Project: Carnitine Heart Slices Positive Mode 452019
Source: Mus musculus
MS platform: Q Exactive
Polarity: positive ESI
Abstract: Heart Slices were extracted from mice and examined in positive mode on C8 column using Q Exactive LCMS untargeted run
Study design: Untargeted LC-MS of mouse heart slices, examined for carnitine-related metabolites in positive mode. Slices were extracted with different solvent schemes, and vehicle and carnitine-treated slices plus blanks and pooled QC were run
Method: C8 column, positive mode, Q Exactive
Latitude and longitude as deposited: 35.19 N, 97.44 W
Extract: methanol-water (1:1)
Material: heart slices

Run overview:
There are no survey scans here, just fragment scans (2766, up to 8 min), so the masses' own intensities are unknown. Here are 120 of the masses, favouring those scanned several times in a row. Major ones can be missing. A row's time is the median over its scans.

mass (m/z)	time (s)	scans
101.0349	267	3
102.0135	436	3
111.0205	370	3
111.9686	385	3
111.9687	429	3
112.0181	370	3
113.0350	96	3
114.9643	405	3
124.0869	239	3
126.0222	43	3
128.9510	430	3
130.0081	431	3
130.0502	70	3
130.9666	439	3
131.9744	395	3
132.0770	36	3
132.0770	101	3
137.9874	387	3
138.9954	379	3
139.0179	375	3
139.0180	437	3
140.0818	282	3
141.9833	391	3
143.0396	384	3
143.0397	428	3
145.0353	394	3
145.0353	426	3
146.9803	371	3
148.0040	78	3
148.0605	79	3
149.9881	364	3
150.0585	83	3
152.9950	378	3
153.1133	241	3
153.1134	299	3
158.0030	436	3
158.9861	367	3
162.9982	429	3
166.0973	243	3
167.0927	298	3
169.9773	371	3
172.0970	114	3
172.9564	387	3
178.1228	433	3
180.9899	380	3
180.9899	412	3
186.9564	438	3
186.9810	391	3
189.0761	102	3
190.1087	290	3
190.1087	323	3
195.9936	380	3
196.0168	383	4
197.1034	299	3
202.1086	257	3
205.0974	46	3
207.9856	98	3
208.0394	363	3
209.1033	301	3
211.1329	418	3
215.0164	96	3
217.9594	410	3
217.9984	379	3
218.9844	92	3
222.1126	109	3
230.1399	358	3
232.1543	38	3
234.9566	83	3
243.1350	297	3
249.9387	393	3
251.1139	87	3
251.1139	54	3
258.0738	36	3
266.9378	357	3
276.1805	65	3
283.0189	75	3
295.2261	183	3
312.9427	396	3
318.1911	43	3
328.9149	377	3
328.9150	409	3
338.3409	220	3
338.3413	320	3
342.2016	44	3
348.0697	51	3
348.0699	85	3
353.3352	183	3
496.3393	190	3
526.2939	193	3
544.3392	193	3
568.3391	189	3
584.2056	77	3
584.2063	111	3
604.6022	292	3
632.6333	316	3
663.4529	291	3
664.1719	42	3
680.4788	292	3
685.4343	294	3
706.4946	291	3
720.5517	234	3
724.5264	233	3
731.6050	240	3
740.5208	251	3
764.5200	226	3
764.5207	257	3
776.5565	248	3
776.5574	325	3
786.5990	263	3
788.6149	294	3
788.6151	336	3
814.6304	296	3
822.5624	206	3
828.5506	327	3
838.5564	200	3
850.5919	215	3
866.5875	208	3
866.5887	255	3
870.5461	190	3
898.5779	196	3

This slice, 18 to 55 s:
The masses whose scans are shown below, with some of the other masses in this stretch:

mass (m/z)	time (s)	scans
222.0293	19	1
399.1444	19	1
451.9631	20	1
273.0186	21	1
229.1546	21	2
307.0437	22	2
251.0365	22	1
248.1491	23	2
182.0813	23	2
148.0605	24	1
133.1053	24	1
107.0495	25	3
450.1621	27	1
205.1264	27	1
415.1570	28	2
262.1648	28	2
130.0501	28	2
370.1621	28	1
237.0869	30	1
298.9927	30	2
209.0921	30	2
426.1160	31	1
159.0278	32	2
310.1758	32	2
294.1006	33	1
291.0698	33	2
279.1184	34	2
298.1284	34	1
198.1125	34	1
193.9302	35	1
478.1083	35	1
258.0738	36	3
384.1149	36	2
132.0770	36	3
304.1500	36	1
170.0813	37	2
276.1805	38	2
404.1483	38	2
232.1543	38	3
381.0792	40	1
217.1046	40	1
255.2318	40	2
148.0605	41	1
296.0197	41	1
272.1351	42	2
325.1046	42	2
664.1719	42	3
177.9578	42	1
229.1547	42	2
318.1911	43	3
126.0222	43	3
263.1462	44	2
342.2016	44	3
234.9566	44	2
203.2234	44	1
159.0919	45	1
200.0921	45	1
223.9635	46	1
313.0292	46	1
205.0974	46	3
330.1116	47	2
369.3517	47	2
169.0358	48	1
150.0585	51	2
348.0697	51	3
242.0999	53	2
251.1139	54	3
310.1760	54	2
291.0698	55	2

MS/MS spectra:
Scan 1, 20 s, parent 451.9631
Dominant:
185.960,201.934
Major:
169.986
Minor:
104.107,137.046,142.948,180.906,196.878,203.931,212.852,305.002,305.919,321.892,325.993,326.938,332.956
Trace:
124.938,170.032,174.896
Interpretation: Likely inorganic or metal-containing ion.

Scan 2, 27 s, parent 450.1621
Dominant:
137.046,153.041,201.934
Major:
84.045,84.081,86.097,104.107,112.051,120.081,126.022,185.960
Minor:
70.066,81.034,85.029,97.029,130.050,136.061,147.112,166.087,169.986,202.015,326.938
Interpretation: Low-mass fragments fit 147.112 C6H15N2O2+, 130.050 C5H8NO3+, 120.081 C8H10N+, 112.051 C4H6N3O+, 104.107 C5H14NO+, 97.029 C5H5O2+, 86.097 C5H12N+, 85.029 C4H5O2+, 84.081 C5H10N+, 84.045 C4H6NO+, 81.034 C5H5O+, 70.066 C4H8N+. Possible markers: 120.081 (phenylalanine immonium), 104.107 (choline), 84.081 (lysine or pipecolate immonium). Formula: undetermined. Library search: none.

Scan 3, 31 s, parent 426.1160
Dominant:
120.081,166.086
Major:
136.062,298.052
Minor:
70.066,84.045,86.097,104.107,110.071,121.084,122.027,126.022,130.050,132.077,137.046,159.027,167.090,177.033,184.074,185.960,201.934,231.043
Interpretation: Low-mass fragments fit 130.050 C5H8NO3+, 120.081 C8H10N+, 110.071 C5H8N3+, 104.107 C5H14NO+, 86.097 C5H12N+, 84.045 C4H6NO+, 70.066 C4H8N+. Possible markers: 120.081 (phenylalanine immonium). Formula: undetermined. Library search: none.

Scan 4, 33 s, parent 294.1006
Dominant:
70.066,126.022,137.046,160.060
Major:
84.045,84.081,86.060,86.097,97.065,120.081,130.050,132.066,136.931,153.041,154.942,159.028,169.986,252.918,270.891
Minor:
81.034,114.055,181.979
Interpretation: Low-mass fragments fit 132.066 C5H10NO3+, 130.050 C5H8NO3+, 120.081 C8H10N+, 114.055 C5H8NO2+, 97.065 C6H9O+, 86.097 C5H12N+, 86.060 C4H8NO+, 84.081 C5H10N+, 84.045 C4H6NO+, 81.034 C5H5O+, 70.066 C4H8N+. Possible markers: 120.081 (phenylalanine immonium), 86.097 (leucine or isoleucine immonium), 84.081 (lysine or pipecolate immonium). Formula: undetermined. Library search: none.

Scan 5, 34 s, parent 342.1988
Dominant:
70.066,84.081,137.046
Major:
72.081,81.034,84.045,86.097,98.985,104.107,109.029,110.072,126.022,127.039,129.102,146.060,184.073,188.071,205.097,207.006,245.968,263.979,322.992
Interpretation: Low-mass fragments fit 110.072 C5H8N3+, 109.029 C6H5O2+, 104.107 C5H14NO+, 86.097 C5H12N+, 84.081 C5H10N+, 84.045 C4H6NO+, 81.034 C5H5O+, 72.081 C4H10N+, 70.066 C4H8N+. Possible markers: 110.072 (histidine immonium), 104.107 (choline), 84.081 (lysine or pipecolate immonium). Formula: undetermined. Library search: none.

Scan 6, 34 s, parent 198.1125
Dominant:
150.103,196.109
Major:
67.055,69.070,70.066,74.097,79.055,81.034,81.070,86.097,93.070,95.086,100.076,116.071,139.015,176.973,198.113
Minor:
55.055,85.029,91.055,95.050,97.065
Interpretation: Best ion formula, uncertain: C10H16NO3+.
Annotated peaks: 198.113 C10H16NO3+ (precursor); 97.065 C6H9O+; 95.086 C7H11+; 95.050 C6H7O+; 93.070 C7H9+; 91.055 C7H7+; 85.029 C4H5O2+; 81.070 C6H9+; 81.034 C5H5O+; 79.055 C6H7+; 69.070 C5H9+; 67.055 C5H7+; 55.055 C4H7+

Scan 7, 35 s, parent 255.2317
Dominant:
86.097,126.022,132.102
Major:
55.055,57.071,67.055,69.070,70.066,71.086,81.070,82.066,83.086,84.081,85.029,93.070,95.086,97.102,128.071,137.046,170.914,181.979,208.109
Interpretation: Low-mass fragments fit 97.102 C7H13+, 95.086 C7H11+, 85.029 C4H5O2+, 83.086 C6H11+, 81.070 C6H9+, 71.086 C5H11+, 69.070 C5H9+, 67.055 C5H7+, 57.071 C4H9+, 55.055 C4H7+. Formula: undetermined. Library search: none.

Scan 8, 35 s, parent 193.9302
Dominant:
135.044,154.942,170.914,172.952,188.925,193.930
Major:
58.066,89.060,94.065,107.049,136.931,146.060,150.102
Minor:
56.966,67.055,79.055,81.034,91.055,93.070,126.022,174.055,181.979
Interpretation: Probably not a sample metabolite as such: iron adduct ion, FeC3H5NO3Cl+. A better scan would help confirm this.

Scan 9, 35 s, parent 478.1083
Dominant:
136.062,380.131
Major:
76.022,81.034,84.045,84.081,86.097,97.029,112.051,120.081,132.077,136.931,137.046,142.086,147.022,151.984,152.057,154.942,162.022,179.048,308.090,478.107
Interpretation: Low-mass fragments fit 120.081 C8H10N+, 112.051 C4H6N3O+, 97.029 C5H5O2+, 86.097 C5H12N+, 84.081 C5H10N+, 84.045 C4H6NO+, 81.034 C5H5O+. Possible markers: 120.081 (phenylalanine immonium), 84.081 (lysine or pipecolate immonium), 84.045 (glutamate or glutamine fragment). Formula: undetermined. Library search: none.

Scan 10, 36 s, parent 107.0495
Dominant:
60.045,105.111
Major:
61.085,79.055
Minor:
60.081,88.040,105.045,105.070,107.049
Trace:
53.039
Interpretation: Best ion formula, uncertain: C7H7O+. May be an in-source fragment. Much of the strong signal is not assigned to this ion.

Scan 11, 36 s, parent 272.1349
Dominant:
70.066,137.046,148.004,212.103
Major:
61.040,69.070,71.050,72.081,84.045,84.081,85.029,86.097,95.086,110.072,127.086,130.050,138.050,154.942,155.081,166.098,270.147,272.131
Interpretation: Low-mass fragments fit 166.098 C8H12N3O+, 110.072 C5H8N3+, 72.081 C4H10N+, 71.050 C4H7O+, 70.066 C4H8N+, 69.070 C5H9+. Possible markers: 110.072 (histidine immonium), 70.066 (proline immonium). Formula: undetermined. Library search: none.

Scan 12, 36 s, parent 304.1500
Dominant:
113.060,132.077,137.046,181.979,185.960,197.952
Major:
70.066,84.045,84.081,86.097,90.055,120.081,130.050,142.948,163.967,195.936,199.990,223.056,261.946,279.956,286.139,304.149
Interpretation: Best ion formula, uncertain: C12H22N3O6+. The call may need more than this one scan.

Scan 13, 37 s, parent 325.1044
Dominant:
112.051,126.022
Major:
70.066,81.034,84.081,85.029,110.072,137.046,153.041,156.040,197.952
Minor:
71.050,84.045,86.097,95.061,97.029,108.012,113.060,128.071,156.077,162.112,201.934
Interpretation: Low-mass fragments fit 156.077 C6H10N3O2+, 112.051 C4H6N3O+, 110.072 C5H8N3+, 97.029 C5H5O2+, 95.061 C5H7N2+, 86.097 C5H12N+, 85.029 C4H5O2+, 84.081 C5H10N+, 84.045 C4H6NO+, 81.034 C5H5O+, 71.050 C4H7O+, 70.066 C4H8N+. Possible markers: 110.072 (histidine immonium), 84.081 (lysine or pipecolate immonium), 70.066 (proline immonium). Candidate ion formulas, none certain: C15H13N6O3+, score 0.11. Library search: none.

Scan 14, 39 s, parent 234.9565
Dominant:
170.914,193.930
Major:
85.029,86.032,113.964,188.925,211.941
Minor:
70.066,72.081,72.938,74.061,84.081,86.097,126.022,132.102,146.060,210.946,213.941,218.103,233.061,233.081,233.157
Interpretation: Likely inorganic or metal-containing ion.

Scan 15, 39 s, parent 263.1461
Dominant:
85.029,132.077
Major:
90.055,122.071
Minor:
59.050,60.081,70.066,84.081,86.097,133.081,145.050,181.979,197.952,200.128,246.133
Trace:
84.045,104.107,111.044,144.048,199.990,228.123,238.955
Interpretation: [2M+H]+ of C4H9N3O2, probably Creatine, CN(CC(=O)O)C(=N)N. This ion alone may not settle the call.
Annotated peaks: 132.077 C4H10N3O2+; 122.071 C6H8N3+; 90.055 C3H8NO2+; 86.097 C5H12N+; 85.029 C4H5O2+; 84.081 C5H10N+; 70.066 C4H8N+; 60.081 C3H10N+; 59.050 C3H7O+

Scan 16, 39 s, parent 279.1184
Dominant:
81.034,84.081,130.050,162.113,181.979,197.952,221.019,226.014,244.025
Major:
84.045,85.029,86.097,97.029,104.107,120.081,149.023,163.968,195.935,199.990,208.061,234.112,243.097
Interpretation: Low-mass fragments fit 130.050 C5H8NO3+, 120.081 C8H10N+, 104.107 C5H14NO+, 97.029 C5H5O2+, 86.097 C5H12N+, 85.029 C4H5O2+, 84.081 C5H10N+, 84.045 C4H6NO+, 81.034 C5H5O+. Possible markers: 120.081 (phenylalanine immonium), 104.107 (choline), 86.097 (leucine or isoleucine immonium). Formula: undetermined. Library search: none.

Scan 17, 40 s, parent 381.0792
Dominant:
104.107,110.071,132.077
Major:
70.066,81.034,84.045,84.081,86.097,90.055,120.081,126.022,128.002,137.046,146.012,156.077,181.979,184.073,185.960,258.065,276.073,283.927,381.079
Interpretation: Low-mass fragments fit 156.077 C6H10N3O2+, 120.081 C8H10N+, 110.071 C5H8N3+, 104.107 C5H14NO+, 90.055 C3H8NO2+, 86.097 C5H12N+, 84.081 C5H10N+, 84.045 C4H6NO+, 81.034 C5H5O+, 70.066 C4H8N+. Possible markers: 120.081 (phenylalanine immonium), 110.071 (histidine immonium), 104.107 (choline). Formula: undetermined. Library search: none.

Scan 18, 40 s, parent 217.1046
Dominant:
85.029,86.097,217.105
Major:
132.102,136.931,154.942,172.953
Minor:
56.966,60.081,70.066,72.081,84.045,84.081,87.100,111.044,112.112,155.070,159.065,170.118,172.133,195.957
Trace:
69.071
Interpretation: Low-mass fragments fit 112.112 C7H14N+, 86.097 C5H12N+, 84.081 C5H10N+, 84.045 C4H6NO+, 72.081 C4H10N+. Possible markers: 86.097 (leucine or isoleucine immonium). Formula: undetermined. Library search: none.

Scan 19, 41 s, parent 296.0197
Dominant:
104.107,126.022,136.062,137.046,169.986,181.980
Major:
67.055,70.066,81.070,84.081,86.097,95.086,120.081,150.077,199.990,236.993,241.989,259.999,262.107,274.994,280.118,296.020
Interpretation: Neutral losses: 2 H2O to 259.999, 3 H2O to 241.989. Low-mass fragments fit 95.086 C7H11+, 86.097 C5H12N+, 84.081 C5H10N+, 81.070 C6H9+, 70.066 C4H8N+, 67.055 C5H7+. Possible markers: 86.097 (leucine or isoleucine immonium), 84.081 (lysine or pipecolate immonium), 70.066 (proline immonium). Candidate ion formulas, none certain: C10H11NNaO6S+, score 0.15. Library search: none.

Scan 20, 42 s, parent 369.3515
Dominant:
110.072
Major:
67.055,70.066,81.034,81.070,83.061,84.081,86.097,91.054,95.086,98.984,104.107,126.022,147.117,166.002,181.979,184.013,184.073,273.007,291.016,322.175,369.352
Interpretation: Low-mass fragments fit 147.117 C11H15+, 110.072 C5H8N3+, 104.107 C5H14NO+, 95.086 C7H11+, 91.054 C7H7+, 86.097 C5H12N+, 84.081 C5H10N+, 83.061 C4H7N2+, 81.070 C6H9+, 81.034 C5H5O+, 70.066 C4H8N+, 67.055 C5H7+. Possible markers: 110.072 (histidine immonium), 104.107 (choline), 91.054 (benzyl or tropylium). Formula: undetermined. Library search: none.

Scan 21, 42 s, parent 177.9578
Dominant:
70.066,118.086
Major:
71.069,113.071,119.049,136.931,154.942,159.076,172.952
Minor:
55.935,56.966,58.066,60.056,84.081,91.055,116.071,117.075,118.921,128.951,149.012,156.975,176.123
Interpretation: Formula: undetermined. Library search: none.

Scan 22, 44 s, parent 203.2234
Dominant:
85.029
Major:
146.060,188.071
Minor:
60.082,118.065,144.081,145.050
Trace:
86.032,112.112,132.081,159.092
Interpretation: Composition C10H27N4+; not identified further. Much of the strong signal is not assigned to this ion.

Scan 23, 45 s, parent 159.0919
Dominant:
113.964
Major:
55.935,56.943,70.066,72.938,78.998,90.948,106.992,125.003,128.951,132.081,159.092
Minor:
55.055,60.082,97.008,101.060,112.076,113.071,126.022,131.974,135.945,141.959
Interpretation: Best ion formula, uncertain: C10H11N2+. The call may need more than this one scan. Much of the strong signal is not assigned to this ion.

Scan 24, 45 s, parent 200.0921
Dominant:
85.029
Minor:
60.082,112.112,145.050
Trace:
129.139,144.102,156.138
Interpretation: Best ion formula, uncertain: C9H14NO4+.
Annotated peaks: 145.050 C6H9O4+; 112.112 C7H14N+; 85.029 C4H5O2+; 60.082 C3H10N+

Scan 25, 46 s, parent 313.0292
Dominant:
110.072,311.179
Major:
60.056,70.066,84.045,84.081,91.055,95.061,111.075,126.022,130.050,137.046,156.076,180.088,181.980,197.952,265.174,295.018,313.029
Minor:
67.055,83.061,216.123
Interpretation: Low-mass fragments fit 130.050 C5H8NO3+, 110.072 C5H8N3+, 95.061 C5H7N2+, 91.055 C7H7+, 84.081 C5H10N+, 84.045 C4H6NO+, 83.061 C4H7N2+, 70.066 C4H8N+, 67.055 C5H7+. Possible markers: 110.072 (histidine immonium), 91.055 (benzyl or tropylium), 84.081 (lysine or pipecolate immonium). Formula: undetermined. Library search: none.

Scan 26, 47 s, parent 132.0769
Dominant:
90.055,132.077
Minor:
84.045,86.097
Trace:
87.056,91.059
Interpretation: [M+H]+ of C4H9N3O2, probably Creatine, CN(CC(=O)O)C(=N)N. Class: Carboxylic acids and derivatives.
Possible structures for C4H9N3O2 [M+H]+ (probability): Creatine, CN(CC(=O)O)C(=N)N (0.89); something else (0.11)
Annotated peaks: 132.077 C4H10N3O2+ (precursor); 90.055 C3H8NO2+

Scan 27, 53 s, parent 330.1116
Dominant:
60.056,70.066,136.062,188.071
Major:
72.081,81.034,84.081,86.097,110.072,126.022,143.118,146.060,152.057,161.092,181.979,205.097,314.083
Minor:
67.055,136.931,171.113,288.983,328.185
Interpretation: Low-mass fragments fit 161.092 C6H13N2O3+, 110.072 C5H8N3+, 86.097 C5H12N+, 84.081 C5H10N+, 81.034 C5H5O+, 72.081 C4H10N+, 70.066 C4H8N+, 67.055 C5H7+. Possible markers: 110.072 (histidine immonium), 86.097 (leucine or isoleucine immonium), 84.081 (lysine or pipecolate immonium). Candidate ion formulas, none certain: C16H17ClN5O+, score 0.17. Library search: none.

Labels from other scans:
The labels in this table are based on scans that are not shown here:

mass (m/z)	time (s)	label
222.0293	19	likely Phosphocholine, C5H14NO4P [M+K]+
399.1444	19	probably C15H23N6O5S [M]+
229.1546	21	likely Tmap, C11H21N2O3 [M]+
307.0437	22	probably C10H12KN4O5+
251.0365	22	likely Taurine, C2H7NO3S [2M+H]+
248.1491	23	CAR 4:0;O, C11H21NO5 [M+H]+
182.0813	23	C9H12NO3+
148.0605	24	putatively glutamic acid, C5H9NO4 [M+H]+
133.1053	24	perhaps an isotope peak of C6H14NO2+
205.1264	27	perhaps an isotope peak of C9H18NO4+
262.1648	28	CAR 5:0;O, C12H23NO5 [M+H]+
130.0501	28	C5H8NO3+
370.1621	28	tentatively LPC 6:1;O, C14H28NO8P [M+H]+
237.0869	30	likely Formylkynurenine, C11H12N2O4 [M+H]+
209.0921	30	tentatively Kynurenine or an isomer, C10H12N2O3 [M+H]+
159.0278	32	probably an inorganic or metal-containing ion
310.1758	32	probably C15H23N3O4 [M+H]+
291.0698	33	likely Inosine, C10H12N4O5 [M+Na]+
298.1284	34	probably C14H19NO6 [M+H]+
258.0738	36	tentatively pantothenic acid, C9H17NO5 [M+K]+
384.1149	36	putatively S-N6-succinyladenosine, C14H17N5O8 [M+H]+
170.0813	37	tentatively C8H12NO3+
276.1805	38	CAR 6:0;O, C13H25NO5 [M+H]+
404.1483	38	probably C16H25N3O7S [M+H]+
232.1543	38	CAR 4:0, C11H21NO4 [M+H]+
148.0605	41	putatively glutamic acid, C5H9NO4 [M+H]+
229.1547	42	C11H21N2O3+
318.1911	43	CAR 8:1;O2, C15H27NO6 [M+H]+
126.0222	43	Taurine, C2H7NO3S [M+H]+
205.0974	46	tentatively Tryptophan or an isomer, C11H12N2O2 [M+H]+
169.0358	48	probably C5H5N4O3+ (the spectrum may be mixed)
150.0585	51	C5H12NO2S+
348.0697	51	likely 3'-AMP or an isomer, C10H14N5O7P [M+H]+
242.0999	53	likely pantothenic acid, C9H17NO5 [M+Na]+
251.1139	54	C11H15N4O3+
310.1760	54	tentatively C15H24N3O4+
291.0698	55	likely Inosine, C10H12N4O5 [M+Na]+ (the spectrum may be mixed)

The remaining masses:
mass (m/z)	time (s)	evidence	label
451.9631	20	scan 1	probably an inorganic or metal-containing ion
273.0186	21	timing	probably [2M+Na]+ of the molecule that gives 251.0365 (likely Taurine)
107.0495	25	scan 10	tentatively C7H7O+ (the spectrum may be mixed)
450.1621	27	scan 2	not assigned
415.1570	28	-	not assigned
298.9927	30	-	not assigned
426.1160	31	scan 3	not assigned
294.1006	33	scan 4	not assigned
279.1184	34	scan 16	not assigned
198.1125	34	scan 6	tentatively C10H16NO3+
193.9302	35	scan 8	probably an iron adduct ion
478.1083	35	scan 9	not assigned
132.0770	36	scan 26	likely Creatine, C4H9N3O2 [M+H]+
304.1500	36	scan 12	tentatively C12H22N3O6+
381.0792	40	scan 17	not assigned
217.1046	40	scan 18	not assigned
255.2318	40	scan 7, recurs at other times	not assigned (perhaps background, or a peak's tail)
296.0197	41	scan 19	not assigned
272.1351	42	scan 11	not assigned
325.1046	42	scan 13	not assigned
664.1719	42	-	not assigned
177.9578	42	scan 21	not assigned
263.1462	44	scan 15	likely Creatine, C4H9N3O2 [2M+H]+
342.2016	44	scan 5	not assigned
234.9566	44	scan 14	probably an inorganic or metal-containing ion
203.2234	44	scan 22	probably C10H27N4+ (the spectrum may be mixed)
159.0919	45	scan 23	tentatively C10H11N2+ (the spectrum may be mixed)
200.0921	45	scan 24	tentatively C9H14NO4+
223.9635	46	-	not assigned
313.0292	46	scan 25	not assigned
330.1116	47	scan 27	not assigned
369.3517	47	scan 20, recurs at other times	not assigned (perhaps background, or a peak's tail)

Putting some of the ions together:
- At 22 s, 2 masses probably come from one molecule, likely Taurine (C2H7NO3S): 251.0365 [2M+H]+ and 273.0186 [2M+Na]+.